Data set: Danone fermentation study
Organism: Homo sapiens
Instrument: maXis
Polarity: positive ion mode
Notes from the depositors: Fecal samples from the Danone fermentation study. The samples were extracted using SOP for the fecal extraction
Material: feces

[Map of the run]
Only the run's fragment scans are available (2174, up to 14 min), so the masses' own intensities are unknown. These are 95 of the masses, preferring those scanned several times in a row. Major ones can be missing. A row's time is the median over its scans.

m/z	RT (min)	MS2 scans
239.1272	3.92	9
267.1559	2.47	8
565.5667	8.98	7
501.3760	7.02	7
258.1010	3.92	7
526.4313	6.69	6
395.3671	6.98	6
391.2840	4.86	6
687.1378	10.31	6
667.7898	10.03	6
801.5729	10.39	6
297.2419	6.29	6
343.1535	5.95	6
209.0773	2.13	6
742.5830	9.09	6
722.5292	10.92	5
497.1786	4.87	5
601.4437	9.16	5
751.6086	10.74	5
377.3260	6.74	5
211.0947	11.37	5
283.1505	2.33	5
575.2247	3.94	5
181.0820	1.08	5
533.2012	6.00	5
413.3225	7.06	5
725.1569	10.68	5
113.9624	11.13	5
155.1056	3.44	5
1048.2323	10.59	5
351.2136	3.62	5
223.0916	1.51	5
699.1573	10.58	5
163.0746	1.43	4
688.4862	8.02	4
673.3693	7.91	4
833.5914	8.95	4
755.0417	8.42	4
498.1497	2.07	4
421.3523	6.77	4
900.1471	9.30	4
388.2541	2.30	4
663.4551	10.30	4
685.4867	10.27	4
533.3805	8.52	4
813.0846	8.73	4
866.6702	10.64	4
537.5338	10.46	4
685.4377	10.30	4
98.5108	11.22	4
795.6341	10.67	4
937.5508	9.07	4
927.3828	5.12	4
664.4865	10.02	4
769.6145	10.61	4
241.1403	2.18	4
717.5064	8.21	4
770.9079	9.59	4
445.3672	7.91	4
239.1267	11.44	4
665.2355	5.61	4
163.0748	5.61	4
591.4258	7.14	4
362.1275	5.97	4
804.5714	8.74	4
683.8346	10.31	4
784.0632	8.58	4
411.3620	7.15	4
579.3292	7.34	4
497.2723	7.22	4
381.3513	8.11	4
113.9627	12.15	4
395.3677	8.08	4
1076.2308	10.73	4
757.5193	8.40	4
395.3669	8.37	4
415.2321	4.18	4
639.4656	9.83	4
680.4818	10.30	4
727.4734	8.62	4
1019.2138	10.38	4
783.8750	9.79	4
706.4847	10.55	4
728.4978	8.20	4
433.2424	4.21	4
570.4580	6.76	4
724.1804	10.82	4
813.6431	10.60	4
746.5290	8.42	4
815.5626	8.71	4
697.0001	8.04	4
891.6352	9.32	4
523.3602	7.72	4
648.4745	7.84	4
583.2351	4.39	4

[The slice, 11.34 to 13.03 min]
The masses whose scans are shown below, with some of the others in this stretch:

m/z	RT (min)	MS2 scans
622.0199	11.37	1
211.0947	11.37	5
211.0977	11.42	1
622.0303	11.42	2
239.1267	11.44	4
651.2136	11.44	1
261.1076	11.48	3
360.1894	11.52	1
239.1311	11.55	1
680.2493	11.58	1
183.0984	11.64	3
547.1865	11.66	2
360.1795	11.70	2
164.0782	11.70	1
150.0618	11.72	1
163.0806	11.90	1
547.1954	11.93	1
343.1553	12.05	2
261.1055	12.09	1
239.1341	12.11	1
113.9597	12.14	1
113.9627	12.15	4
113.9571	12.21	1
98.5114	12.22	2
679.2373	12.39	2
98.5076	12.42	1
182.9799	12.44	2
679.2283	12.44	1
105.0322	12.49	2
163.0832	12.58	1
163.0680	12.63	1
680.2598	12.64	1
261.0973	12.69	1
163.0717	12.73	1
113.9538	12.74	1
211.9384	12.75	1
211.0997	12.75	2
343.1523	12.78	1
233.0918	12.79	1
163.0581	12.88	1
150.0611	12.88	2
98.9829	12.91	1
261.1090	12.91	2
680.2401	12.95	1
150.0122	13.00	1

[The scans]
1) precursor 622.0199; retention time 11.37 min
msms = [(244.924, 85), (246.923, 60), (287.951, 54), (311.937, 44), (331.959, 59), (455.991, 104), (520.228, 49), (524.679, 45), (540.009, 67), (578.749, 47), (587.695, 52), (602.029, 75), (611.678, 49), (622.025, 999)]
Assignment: Reads as inorganic or metal-containing ion. Estimated probability 0.65.

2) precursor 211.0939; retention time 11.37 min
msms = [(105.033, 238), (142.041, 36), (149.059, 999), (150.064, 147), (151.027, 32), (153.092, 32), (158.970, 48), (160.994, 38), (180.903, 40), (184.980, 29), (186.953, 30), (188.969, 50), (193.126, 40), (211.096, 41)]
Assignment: Ion formula probably C9H16NaO4+. The call may need more than this one scan.

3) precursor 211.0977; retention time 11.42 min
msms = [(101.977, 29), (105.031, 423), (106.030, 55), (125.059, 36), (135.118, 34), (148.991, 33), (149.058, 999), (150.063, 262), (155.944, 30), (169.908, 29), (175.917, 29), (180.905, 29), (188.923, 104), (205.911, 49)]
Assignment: The ion is C11H15O4+. This scan alone may not settle the call.

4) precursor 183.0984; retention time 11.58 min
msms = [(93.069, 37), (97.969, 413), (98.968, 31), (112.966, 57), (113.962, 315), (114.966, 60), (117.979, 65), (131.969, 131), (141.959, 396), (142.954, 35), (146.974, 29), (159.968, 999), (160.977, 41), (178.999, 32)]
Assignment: Reads as inorganic or metal-containing ion. Estimated probability 0.80.

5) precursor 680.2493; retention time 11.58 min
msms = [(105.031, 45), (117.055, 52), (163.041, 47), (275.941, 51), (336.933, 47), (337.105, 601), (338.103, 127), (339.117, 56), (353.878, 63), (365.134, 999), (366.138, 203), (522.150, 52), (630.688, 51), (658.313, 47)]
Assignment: Ion formula probably C35H35N8O5S+. What was isolated is the M+1 isotope of that ion. Estimated probability 0.68.

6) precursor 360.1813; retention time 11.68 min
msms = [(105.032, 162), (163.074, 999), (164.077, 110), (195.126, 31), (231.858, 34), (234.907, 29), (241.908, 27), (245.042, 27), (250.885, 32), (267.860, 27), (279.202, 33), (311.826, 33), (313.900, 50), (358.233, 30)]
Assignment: Ion formula probably C20H26NO5+. This scan alone may not settle the call.

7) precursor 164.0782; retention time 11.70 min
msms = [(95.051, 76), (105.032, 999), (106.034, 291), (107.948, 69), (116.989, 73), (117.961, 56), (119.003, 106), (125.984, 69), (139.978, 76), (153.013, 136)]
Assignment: Ion formula probably C10H11O2+. What was isolated is the M+1 isotope of that ion.

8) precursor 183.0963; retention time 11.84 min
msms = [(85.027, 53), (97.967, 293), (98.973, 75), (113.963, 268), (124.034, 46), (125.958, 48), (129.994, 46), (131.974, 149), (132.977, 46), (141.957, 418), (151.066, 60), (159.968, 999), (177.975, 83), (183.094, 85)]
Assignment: Reads as inorganic or metal-containing ion. Estimated probability 0.80.

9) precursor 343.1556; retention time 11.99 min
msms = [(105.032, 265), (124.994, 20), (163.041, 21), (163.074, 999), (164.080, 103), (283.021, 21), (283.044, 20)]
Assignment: [M+H]+ of C20H22O5; probably Di(propylene glycol) dibenzoate, CC(COCC(C)OC(=O)c1ccccc1)OC(=O)c1ccccc1 or a near isomer. This scan alone may not settle the call. Estimated probability 0.72.
Annotated peaks:
- m/z 105.032 C7H5O+
- m/z 163.074 C10H11O2+
Possible structures for C20H22O5 [M+H]+ (probability):
- Di(propylene glycol) dibenzoate, CC(COCC(C)OC(=O)c1ccccc1)OC(=O)c1ccccc1: 0.40
- 2-(2-benzoyloxypropoxy)propyl benzoate, CC(COC(=O)c1ccccc1)OCC(C)OC(=O)c1ccccc1: 0.09
- 3-(3-benzoyloxypropoxy)propyl benzoate, O=C(OCCCOCCCOC(=O)c1ccccc1)c1ccccc1: 0.08
- 2-(1-benzoyloxypropan-2-yloxy)propyl benzoate, CC(COC(=O)c1ccccc1)OC(C)COC(=O)c1ccccc1: 0.07
- not listed: 0.36

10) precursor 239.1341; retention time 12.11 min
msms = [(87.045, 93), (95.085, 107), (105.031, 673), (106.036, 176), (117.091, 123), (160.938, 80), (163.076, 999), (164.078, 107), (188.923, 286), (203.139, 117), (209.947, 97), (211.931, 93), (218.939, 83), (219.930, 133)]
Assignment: By mass alone: 95.085 C7H11+.

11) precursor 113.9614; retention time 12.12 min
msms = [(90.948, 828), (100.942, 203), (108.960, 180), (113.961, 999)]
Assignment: Reads as inorganic or metal-containing ion. This scan alone may not settle the call. Estimated probability 0.68.

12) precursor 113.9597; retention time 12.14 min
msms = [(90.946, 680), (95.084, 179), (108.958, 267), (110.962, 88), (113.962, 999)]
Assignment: Reads as inorganic or metal-containing ion. Estimated probability 0.65.

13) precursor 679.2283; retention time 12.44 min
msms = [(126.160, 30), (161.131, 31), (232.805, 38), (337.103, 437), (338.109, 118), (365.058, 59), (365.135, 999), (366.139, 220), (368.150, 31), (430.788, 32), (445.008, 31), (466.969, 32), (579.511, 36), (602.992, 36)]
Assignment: Tentative formulas, best first: C38H35N2O10+, score 0.10.

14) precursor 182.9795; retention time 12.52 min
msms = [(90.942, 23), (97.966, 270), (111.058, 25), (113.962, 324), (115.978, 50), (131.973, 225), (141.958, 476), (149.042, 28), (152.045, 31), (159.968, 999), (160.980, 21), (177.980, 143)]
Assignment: Reads as inorganic or metal-containing ion. Estimated probability 0.80.

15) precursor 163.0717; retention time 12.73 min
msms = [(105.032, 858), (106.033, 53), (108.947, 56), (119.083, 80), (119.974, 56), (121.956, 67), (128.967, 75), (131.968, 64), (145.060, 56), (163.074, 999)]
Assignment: By mass alone: 145.060 C5H9N2O3+. Tentative formulas, best first: C6H7N6+, score 0.29.

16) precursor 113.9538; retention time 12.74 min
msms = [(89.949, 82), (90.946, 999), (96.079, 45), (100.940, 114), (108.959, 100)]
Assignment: Reads as inorganic or metal-containing ion. This scan alone may not settle the call. Estimated probability 0.59.

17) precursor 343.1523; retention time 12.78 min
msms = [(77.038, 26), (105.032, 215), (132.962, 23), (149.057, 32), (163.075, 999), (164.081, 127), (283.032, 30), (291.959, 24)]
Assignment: [M+H]+ of C20H22O5, probably Di(propylene glycol) dibenzoate, CC(COCC(C)OC(=O)c1ccccc1)OC(=O)c1ccccc1. This scan alone may not settle the call. Estimated probability 0.73.
Annotated peaks:
- m/z 163.075 C10H11O2+
Possible structures for C20H22O5 [M+H]+ (probability):
- Di(propylene glycol) dibenzoate, CC(COCC(C)OC(=O)c1ccccc1)OC(=O)c1ccccc1: 0.73
- 2-(2-benzoyloxypropoxy)propyl benzoate, CC(COC(=O)c1ccccc1)OCC(C)OC(=O)c1ccccc1: 0.04
- not listed: 0.23

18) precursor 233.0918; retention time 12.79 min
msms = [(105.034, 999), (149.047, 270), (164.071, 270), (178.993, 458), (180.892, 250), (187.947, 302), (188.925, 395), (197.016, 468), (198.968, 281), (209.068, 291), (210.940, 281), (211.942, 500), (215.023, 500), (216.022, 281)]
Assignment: Ion formula probably C12H13N2O3+.

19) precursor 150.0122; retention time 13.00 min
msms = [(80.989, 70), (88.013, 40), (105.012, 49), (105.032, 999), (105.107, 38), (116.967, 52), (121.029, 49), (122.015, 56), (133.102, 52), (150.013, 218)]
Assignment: Tentative formulas, best first: C6H4N3S+, score 0.10.

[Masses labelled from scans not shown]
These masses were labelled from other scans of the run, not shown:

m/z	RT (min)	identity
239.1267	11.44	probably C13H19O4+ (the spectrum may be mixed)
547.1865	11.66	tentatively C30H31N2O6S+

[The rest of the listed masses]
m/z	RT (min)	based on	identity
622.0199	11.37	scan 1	probably an inorganic or metal-containing ion
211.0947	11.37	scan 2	tentatively C9H16NaO4+
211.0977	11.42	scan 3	probably C11H15O4+
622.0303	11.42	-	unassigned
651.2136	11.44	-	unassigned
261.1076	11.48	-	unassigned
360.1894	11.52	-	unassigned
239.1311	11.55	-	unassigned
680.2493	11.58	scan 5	perhaps an isotope peak of C35H35N8O5S+
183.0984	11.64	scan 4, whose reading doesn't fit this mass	unassigned
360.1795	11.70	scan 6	tentatively C20H26NO5+
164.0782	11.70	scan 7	perhaps an isotope peak of C10H11O2+
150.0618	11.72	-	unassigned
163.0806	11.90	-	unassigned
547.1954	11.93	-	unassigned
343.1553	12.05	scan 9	likely Di(propylene glycol) dibenzoate or an isomer, C20H22O5 [M+H]+, usually a lab contaminant
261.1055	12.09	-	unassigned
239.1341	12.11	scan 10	unassigned
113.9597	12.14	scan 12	probably an inorganic or metal-containing ion
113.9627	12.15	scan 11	probably an inorganic or metal-containing ion
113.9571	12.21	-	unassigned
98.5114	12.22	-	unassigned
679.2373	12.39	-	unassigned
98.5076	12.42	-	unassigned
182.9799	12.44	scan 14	probably an inorganic or metal-containing ion
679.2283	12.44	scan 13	unassigned
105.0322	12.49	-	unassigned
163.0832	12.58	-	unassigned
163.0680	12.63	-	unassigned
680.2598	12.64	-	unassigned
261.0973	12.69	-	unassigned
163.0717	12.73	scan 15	unassigned
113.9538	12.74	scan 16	probably an inorganic or metal-containing ion
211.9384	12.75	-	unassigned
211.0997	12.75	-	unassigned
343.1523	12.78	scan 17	likely Di(propylene glycol) dibenzoate, C20H22O5 [M+H]+, usually a lab contaminant
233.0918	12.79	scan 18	tentatively C12H13N2O3+
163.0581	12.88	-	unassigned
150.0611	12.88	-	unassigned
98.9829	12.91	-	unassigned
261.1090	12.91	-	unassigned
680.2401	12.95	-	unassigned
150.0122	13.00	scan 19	unassigned